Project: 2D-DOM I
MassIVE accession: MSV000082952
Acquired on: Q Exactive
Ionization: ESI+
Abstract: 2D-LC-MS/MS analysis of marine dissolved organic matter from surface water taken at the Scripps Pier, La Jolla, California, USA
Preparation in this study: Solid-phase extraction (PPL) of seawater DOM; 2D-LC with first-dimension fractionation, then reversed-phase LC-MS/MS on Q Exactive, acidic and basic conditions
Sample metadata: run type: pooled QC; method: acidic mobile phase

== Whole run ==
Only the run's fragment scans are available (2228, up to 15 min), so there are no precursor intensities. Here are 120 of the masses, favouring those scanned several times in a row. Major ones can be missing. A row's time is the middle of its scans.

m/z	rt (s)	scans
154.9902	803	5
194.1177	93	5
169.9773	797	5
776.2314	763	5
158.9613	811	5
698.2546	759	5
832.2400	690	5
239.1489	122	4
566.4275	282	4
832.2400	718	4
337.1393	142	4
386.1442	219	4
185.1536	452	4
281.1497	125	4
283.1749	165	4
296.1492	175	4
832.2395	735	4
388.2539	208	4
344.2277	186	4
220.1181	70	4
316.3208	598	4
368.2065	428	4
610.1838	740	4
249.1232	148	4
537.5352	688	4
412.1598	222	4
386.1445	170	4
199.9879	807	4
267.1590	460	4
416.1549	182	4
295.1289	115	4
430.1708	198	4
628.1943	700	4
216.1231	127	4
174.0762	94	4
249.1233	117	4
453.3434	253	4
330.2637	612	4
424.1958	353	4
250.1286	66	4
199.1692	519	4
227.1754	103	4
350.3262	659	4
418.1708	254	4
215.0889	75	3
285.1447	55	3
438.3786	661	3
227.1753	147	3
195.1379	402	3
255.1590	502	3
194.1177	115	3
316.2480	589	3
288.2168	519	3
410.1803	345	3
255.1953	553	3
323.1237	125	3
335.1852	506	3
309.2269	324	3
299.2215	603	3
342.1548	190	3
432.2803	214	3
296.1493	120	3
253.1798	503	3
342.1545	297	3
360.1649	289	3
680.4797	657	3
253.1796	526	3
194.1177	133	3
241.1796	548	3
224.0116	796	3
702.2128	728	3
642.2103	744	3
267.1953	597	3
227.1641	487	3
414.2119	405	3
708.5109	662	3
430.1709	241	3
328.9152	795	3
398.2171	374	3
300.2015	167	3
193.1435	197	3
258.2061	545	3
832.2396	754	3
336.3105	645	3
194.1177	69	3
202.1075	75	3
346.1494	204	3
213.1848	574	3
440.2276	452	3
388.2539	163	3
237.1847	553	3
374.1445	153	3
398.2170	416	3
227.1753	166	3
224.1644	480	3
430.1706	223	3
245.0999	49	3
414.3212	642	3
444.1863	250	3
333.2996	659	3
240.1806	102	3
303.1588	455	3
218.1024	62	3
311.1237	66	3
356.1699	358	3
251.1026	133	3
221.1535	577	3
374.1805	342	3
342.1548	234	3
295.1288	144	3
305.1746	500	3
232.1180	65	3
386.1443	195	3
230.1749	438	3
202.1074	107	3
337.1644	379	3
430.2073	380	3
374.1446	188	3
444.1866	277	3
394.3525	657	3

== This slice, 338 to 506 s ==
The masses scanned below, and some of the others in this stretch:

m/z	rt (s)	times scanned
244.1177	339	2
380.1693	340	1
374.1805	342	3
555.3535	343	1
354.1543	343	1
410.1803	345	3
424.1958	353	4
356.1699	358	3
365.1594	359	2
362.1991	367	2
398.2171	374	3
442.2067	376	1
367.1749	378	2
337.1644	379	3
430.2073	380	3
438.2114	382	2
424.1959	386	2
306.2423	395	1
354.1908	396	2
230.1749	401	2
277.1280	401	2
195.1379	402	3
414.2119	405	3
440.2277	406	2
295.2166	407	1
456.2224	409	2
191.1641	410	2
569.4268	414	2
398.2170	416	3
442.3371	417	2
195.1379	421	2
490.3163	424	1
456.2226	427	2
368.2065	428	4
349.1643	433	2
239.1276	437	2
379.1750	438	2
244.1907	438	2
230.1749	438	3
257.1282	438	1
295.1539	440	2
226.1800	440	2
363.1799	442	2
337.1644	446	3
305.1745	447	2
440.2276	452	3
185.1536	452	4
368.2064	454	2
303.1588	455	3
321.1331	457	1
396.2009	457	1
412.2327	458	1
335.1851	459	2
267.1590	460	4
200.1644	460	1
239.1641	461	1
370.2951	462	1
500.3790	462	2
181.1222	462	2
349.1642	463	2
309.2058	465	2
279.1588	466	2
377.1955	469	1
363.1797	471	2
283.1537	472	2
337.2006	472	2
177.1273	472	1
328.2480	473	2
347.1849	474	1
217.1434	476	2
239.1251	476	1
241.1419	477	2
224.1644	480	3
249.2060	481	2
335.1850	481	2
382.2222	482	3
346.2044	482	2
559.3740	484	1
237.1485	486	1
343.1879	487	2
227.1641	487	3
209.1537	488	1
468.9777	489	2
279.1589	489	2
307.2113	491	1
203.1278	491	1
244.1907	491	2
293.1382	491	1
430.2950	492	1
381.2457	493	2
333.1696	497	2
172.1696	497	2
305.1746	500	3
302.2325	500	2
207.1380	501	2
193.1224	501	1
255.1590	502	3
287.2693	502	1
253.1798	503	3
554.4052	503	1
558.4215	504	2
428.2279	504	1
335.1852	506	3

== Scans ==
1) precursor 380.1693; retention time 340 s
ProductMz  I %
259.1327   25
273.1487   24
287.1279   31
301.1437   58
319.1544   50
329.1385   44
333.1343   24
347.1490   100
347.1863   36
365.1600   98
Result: Best ion formula, uncertain: C17H27NNaO7+. This ion alone may not settle the call.

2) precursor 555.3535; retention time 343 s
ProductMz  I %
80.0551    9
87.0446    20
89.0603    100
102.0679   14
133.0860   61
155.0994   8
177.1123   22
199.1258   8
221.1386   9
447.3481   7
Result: Small ions: 133.0860 C6H13O3+, 89.0603 C4H9O2+, 87.0446 C4H7O2+. Commonly read as 133.0860 (polyethylene glycol unit), 89.0603 (polyethylene glycol unit), though other structures fit. Formula: undetermined. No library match.

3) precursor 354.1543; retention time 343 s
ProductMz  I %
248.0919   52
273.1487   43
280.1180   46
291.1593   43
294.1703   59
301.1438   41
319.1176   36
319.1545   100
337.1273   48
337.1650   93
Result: Precursor loses H2O + NH3 to 319.1176. Peaks explained: 319.1176 C17H19O6+, 280.1180 C14H18NO5+, 248.0919 C13H14NO4+. The ion is C17H24NO7+.

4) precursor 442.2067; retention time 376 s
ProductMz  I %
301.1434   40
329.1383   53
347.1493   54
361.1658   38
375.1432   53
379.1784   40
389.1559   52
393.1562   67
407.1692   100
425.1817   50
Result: Precursor loses NH3 to 425.1817. Assigned product ions: 425.1817 C21H29O9+, 393.1562 C20H25O8+, 347.1493 C19H23O6+, 329.1383 C19H21O5+. The ion is C21H32NO9+.

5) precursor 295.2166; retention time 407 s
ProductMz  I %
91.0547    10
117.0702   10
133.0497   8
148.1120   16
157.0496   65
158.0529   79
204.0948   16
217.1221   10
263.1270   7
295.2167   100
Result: The ion is C20H27N2+. This scan alone may not settle the call. Much of the strong signal is not assigned to this ion.

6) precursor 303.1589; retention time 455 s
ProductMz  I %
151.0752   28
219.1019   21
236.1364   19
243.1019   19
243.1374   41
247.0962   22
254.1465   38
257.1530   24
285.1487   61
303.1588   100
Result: Assigned ions: 285.1487 C18H21O3+, 151.0752 C9H11O2+. The ion is C18H23O4+.

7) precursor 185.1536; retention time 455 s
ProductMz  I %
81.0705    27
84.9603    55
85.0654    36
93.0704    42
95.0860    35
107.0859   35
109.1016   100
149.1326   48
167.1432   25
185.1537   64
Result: Assigned product ions: 149.1326 C11H17+, 109.1016 C8H13+, 93.0704 C7H9+, 85.0654 C5H9O+. The ion is C11H21O2+.

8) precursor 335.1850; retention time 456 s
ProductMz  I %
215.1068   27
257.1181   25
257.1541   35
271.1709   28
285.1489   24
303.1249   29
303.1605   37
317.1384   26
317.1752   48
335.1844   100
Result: Assigned ions: 317.1752 C19H25O4+, 303.1605 C18H23O4+, 257.1541 C17H21O2+. The ion is C19H27O5+.

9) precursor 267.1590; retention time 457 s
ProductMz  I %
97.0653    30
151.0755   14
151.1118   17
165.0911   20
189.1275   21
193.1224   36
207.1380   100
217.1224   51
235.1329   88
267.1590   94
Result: Assigned product ions: 235.1329 C14H19O3+, 207.1380 C13H19O2+. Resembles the [M+H]+ spectrum of Methyl jasmonate (CCC=CCC1C(=O)CCC1CC(=O)OC, m/z 225.1485); the precursor differs by +C2H2O. Formula C15H22O4, [M+H]+. The scaffold is a hypothesis.

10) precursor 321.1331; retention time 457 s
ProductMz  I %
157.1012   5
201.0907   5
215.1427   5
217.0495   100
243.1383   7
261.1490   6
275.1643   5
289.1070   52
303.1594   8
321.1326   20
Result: Fragment formulas: 289.1070 C16H17O5+, 243.1383 C16H19O2+, 217.0495 C12H9O4+, 201.0907 C13H13O2+. Likely formula C17H20O6 ([M+H]+, ion C17H21O6+).

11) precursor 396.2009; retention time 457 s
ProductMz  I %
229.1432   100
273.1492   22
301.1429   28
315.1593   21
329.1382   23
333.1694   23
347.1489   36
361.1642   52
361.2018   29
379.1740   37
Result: Peaks explained: 361.1642 C20H25O6+, 347.1489 C19H23O6+, 229.1432 C12H21O4+. Likely formula C20H26O7 ([M+NH4]+, ion C20H30NO7+).
Chance of each structure for C20H26O7 [M+NH4]+: COC(=O)CC1OC(=O)C=C2C3(C)CCCC(C)(C(C)=O)C3C(O)C3OC213: 0.10 | none of these: 0.90

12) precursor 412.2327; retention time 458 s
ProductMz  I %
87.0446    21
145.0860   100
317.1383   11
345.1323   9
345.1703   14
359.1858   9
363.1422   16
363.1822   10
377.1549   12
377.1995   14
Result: Peaks explained: 363.1822 C20H27O6+, 359.1858 C21H27O5+, 345.1703 C20H25O5+, 317.1383 C18H21O5+, 145.0860 C7H13O3+, 87.0446 C4H7O2+. Likely formula C21H30O7 ([M+NH4]+, ion C21H34NO7+).

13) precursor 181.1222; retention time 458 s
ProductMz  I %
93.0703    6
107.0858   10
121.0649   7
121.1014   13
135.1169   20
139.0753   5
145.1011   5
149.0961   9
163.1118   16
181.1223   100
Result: Fragments: 163.1118 C11H15O+, 149.0961 C10H13O+, 135.1169 C10H15+, 121.1014 C9H13+, 121.0649 C8H9O+, 107.0858 C8H11+. The ion is C11H17O2+. Class: Benzofurans.

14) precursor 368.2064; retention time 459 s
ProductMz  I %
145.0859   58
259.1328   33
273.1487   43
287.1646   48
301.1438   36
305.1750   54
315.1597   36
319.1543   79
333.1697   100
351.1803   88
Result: Assigned product ions: 351.1803 C19H27O6+, 333.1697 C19H25O5+, 319.1543 C18H23O5+, 305.1750 C18H25O4+, 287.1646 C18H23O3+, 145.0859 C7H13O3+. Likely formula C19H26O6 ([M+NH4]+, ion C19H30NO6+).

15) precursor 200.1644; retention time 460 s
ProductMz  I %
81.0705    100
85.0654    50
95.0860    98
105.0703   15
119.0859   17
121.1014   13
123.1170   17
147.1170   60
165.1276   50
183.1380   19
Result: Assigned product ions: 165.1276 C11H17O+, 147.1170 C11H15+, 95.0860 C7H11+, 81.0705 C6H9+. The ion is C11H22NO2+.

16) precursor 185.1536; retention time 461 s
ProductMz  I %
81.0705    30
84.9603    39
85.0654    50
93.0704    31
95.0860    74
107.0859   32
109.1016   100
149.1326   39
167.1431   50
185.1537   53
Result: Assigned product ions: 109.1016 C8H13+, 95.0860 C7H11+, 85.0654 C5H9O+. Likely formula C11H20O2 ([M+H]+, ion C11H21O2+).

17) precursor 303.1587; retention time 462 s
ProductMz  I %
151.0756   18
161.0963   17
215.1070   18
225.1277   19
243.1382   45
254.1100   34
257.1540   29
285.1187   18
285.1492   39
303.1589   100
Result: Fragment formulas: 285.1492 C18H21O3+, 243.1382 C16H19O2+. The ion is C18H23O4+.

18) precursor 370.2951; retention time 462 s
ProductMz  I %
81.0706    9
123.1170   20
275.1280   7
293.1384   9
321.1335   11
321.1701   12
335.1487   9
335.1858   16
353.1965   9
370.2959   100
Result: Small ions: 123.1170 C9H15+, 81.0706 C6H9+. Formula: undetermined. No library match.

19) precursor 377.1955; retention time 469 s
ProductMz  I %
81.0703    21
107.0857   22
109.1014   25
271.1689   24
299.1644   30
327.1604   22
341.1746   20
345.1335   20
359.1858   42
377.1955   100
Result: Fragment formulas: 359.1858 C21H27O5+, 299.1644 C19H23O3+. The ion is C21H29O6+.

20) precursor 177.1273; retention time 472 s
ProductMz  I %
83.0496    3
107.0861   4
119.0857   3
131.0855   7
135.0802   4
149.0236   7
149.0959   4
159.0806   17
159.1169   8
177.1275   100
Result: Precursor loses H2O to 159.1169, C2H4 to 149.0959, C3H6 to 135.0802, C2H6O to 131.0855. Peaks explained: 159.1169 C12H15+, 131.0855 C10H11+, 107.0861 C8H11+. The ion is C12H17O+.

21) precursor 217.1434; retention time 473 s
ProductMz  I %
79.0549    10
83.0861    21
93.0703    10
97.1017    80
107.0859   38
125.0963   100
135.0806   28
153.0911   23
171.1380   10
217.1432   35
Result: Precursor loses CH2O2 to 171.1380. Assigned ions: 153.0911 C9H13O2+, 135.0806 C9H11O+, 125.0963 C8H13O+, 107.0859 C8H11+, 97.1017 C7H13+, 83.0861 C6H11+. Tentatively azelaic acid monoethyl ester, CCOC(=O)CCCCCCCC(=O)O or a related isomer (C11H20O4, [M+H]+).
Chance of each structure for C11H20O4 [M+H]+: azelaic acid monoethyl ester, CCOC(=O)CCCCCCCC(=O)O: 0.46 | Undecanedioic acid, O=C(O)CCCCCCCCCC(=O)O: 0.03 | none of these: 0.51

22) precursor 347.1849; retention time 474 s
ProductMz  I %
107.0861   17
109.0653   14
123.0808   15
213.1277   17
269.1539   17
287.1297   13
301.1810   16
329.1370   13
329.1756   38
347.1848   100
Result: Peaks explained: 329.1756 C20H25O4+, 269.1539 C18H21O2+, 107.0861 C8H11+. The ion is C20H27O5+.

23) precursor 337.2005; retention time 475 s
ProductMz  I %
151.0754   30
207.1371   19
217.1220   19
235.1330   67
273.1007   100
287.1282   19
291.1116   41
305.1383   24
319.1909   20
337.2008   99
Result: Precursor loses H2O to 319.1909. Assigned ions: 319.1909 C19H27O4+, 235.1330 C14H19O3+, 217.1220 C14H17O2+, 151.0754 C9H11O2+. The ion is C19H29O5+.

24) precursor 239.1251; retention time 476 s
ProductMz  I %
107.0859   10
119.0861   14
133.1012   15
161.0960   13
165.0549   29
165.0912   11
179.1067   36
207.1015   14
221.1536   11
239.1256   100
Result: Elutes with scan 21, and the two masses fit one molecule, C11H20O4, as [M+H]+ there and [M+Na]+ here. So this ion is probably C11H20NaO4+.

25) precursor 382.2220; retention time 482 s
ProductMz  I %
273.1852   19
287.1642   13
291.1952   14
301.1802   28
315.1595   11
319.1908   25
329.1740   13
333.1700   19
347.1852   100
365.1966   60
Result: Fragments: 365.1966 C20H29O6+, 347.1852 C20H27O5+, 333.1700 C19H25O5+, 319.1908 C19H27O4+, 301.1802 C19H25O3+, 273.1852 C18H25O2+. Likely formula C20H28O6 ([M+NH4]+, ion C20H32NO6+).

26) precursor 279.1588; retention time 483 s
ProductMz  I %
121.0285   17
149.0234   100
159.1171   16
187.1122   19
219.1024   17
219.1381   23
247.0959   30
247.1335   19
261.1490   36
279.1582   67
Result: Fragment formulas: 261.1490 C16H21O3+, 219.1381 C14H19O2+, 149.0234 C8H5O3+. The ion is C16H23O4+.

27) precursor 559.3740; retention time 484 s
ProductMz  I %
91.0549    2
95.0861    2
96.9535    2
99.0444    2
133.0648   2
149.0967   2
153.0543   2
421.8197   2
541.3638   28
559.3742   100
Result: Fragments: 541.3638 C32H49N2O5+, 153.0543 C8H9O3+, 149.0967 C10H13O+, 133.0648 C9H9O+, 95.0861 C7H11+, 91.0549 C7H7+. Ion C32H51N2O6+; neutral C32H50N2O6, RDBE 9; structure open.

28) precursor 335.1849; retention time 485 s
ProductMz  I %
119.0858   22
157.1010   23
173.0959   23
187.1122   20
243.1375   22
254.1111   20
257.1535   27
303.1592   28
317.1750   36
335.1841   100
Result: Assigned ions: 317.1750 C19H25O4+, 303.1592 C18H23O4+, 257.1535 C17H21O2+, 173.0959 C12H13O+. The ion is C19H27O5+.

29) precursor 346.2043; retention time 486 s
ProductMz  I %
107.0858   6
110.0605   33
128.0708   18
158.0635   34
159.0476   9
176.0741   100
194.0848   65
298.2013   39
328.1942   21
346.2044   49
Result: Fragments: 194.0848 C7H16NO3S+, 176.0741 C7H14NO2S+. Best ion formula, uncertain: C17H32NO4S+.

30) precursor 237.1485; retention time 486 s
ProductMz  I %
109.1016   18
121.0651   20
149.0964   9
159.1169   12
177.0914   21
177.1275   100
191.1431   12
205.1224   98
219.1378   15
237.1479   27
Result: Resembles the [M+H]+ spectrum of Methyl jasmonate (CCC=CCC1C(=O)CCC1CC(=O)OC, m/z 225.1485); the precursor differs by +C. Likely C14H20O3, observed as [M+H]+. The scaffold is a hypothesis.

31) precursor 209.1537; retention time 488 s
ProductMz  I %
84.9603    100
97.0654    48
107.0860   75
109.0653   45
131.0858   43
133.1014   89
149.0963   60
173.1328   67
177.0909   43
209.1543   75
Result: Precursor loses 2 H2O to 173.1328. Assigned ions: 173.1328 C13H17+, 149.0963 C10H13O+, 133.1014 C10H13+, 109.0653 C7H9O+, 107.0860 C8H11+, 97.0654 C6H9O+. The ion is C13H21O2+. Possibly formed in the source.

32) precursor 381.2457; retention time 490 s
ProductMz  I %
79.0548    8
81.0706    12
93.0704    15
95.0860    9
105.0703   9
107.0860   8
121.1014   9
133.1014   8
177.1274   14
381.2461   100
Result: Fragment formulas: 177.1274 C12H17O+, 93.0704 C7H9+. Formula only (level 4): ion C22H37O3S+; adduct uncertain.

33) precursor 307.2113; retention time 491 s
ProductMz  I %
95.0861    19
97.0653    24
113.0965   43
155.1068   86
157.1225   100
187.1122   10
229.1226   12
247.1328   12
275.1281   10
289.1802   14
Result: Assigned product ions: 157.1225 C9H17O2+, 155.1068 C9H15O2+. Likely formula C15H30O6 ([M+H]+, ion C15H31O6+).
Chance of each structure for C15H30O6 [M+H]+: 2-[2-[2-(2-hydroxyethoxy)ethoxy]ethoxy]ethyl heptanoate, CCCCCCC(=O)OCCOCCOCCOCCO: 0.44 | none of these: 0.56

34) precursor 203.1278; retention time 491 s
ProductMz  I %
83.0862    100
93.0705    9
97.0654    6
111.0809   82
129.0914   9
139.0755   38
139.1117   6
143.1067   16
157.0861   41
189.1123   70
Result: Fragment formulas: 189.1123 C9H17O4+, 157.0861 C8H13O3+, 111.0809 C7H11O+, 83.0862 C6H11+. Likely formula C10H18O4 ([M+H]+, ion C10H19O4+). Class: Fatty Acyls.
Chance of each structure for C10H18O4 [M+H]+: 8-ethoxy-8-oxooctanoic acid, CCOC(=O)CCCCCCC(=O)O: 0.18 | Dimethyl suberate, COC(=O)CCCCCCC(=O)OC: 0.13 | Sebacic acid, O=C(O)CCCCCCCCC(=O)O: 0.09 | COC(=O)CCCCCCCC(=O)O: 0.08 | none of these: 0.52

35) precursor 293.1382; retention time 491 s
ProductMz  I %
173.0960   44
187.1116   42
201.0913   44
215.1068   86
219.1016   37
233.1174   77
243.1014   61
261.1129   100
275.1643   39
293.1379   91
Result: Fragment formulas: 261.1129 C15H17O4+, 215.1068 C14H15O2+. The ion is C16H21O5+.

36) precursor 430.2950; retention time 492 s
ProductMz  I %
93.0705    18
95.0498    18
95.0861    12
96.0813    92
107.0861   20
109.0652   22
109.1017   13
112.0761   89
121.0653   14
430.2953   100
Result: Assigned product ions: 112.0761 C6H10NO+, 96.0813 C6H10N+. The ion is C26H40NO4+.

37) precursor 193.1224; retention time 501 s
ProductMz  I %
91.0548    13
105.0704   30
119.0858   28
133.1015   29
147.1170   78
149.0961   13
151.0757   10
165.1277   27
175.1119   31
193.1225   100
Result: Peaks explained: 175.1119 C12H15O+, 165.1277 C11H17O+, 147.1170 C11H15+, 133.1015 C10H13+, 119.0858 C9H11+, 105.0704 C8H9+. The ion is C12H17O2+.

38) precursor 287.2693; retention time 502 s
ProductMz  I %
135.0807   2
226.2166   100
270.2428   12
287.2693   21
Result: Assigned ions: 270.2428 C16H32NO2+, 226.2166 C14H28NO+. Likely formula C16H34N2O2 ([M+H]+, ion C16H35N2O2+).

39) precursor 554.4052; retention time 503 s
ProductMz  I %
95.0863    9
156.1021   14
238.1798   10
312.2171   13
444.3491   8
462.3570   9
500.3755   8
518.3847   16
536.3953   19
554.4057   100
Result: Assigned product ions: 536.3953 C31H54NO6+, 518.3847 C31H52NO5+, 312.2171 C17H30NO4+, 156.1021 C8H14NO2+. Likely formula C31H55NO7 ([M+H]+, ion C31H56NO7+).

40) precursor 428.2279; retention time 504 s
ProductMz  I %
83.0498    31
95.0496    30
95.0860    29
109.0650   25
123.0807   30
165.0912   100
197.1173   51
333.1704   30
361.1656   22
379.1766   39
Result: Peaks explained: 379.1766 C20H27O7+, 197.1173 C11H17O3+, 165.0912 C10H13O2+, 123.0807 C8H11O+, 95.0496 C6H7O+, 83.0498 C5H7O+. Likely formula C21H30O8 ([M+NH4]+, ion C21H34NO8+).

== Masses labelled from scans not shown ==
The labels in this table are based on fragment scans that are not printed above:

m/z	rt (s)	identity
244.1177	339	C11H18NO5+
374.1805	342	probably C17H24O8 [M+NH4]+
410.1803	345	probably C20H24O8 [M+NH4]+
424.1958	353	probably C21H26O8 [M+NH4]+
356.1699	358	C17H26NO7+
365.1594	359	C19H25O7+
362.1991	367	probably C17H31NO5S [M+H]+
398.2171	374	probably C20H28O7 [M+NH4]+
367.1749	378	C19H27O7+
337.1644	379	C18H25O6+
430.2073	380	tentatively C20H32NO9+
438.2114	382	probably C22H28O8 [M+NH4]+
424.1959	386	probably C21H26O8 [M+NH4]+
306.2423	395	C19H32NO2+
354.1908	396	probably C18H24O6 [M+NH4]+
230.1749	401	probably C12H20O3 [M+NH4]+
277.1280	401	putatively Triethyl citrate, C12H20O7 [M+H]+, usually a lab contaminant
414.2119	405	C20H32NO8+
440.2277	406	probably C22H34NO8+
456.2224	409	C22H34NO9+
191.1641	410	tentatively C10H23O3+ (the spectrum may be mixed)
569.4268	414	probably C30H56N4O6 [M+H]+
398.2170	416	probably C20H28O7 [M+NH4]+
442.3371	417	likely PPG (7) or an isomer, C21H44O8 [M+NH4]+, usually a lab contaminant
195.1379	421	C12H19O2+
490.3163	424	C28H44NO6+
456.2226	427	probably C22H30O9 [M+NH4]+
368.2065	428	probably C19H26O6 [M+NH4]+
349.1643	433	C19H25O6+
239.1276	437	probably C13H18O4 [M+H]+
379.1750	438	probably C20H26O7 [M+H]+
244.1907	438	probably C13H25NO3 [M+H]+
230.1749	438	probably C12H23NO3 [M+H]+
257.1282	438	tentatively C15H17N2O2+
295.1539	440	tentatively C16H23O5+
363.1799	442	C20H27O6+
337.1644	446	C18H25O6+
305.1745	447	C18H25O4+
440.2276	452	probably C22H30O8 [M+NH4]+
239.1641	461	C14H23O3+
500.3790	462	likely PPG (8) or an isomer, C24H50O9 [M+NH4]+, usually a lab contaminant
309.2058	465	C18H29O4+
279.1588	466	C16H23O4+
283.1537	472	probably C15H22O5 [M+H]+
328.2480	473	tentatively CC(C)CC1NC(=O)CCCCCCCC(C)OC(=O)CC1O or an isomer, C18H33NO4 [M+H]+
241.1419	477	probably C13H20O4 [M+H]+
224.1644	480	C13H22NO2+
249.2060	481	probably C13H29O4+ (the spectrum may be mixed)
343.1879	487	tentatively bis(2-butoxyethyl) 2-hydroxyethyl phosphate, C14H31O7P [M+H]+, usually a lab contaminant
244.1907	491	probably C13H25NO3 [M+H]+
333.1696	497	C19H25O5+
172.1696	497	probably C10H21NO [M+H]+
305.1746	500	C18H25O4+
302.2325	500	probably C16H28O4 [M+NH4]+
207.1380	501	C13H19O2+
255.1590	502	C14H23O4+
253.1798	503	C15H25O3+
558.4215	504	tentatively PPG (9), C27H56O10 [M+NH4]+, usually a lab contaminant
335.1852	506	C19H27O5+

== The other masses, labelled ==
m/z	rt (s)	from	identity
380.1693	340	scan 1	tentatively C17H27NNaO7+
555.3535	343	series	probably a PEG-type polymer or detergent, one of a series 44.026 Da apart in neutral mass
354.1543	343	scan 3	C17H24NO7+
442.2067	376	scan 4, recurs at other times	C21H32NO9+ (perhaps background, or a peak's tail)
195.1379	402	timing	probably [M+H-H2O]+ of the molecule that gives 230.1749 (C12H20O3)
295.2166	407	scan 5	probably C20H27N2+ (the spectrum may be mixed)
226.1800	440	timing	probably [M+H-H2O]+ of the molecule that gives 244.1907 (C13H25NO3)
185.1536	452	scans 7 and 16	probably C11H20O2 [M+H]+
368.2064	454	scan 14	probably C19H26O6 [M+NH4]+
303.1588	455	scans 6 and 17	C18H23O4+
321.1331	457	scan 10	probably C17H20O6 [M+H]+
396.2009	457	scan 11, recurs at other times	probably C20H26O7 [M+NH4]+ (perhaps background, or a peak's tail)
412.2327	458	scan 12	probably C21H30O7 [M+NH4]+
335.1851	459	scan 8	C19H27O5+
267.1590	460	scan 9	probably C15H22O4 [M+H]+
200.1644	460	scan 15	C11H22NO2+
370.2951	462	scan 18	unassigned
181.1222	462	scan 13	C11H17O2+
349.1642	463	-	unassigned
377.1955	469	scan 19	C21H29O6+
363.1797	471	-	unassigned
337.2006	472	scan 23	C19H29O5+
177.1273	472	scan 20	C12H17O+
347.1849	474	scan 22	C20H27O5+
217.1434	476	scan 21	tentatively azelaic acid monoethyl ester or an isomer, C11H20O4 [M+H]+
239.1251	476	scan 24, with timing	probably [M+Na]+ of the molecule that gives 217.1434 (tentatively azelaic acid monoethyl ester or an isomer)
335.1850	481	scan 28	C19H27O5+
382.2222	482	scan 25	probably C20H28O6 [M+NH4]+
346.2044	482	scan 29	tentatively C17H32NO4S+
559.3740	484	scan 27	C32H51N2O6+
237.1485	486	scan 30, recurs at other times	probably C14H20O3 [M+H]+ (perhaps background, or a peak's tail)
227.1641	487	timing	probably [M+H-NH3]+ of the molecule that gives 244.1907 (C13H25NO3)
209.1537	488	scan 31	C13H21O2+
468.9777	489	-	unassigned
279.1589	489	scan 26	C16H23O4+
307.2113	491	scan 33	probably C15H30O6 [M+H]+
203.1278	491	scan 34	probably C10H18O4 [M+H]+
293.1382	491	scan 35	C16H21O5+
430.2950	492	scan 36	C26H40NO4+
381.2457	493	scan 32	C22H37O3S+
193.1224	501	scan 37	C12H17O2+
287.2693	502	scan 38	probably C16H34N2O2 [M+H]+
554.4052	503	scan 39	probably C31H55NO7 [M+H]+
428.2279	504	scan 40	probably C21H30O8 [M+NH4]+

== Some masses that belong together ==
- At 401 s, 2 masses probably come from one molecule, C12H20O3: 230.1749 [M+NH4]+ and 195.1379 [M+H-H2O]+.
- At 438 s, 2 masses probably come from one molecule, C13H25NO3: 244.1907 [M+H]+ and 226.1800 [M+H-H2O]+.
- At 476 s, 2 masses probably come from one molecule, tentatively azelaic acid monoethyl ester or an isomer (C11H20O4): 217.1434 [M+H]+ and 239.1251 [M+Na]+.
- At 491 s, 2 masses probably come from one molecule, C13H25NO3: 244.1907 [M+H]+ and 227.1641 [M+H-NH3]+.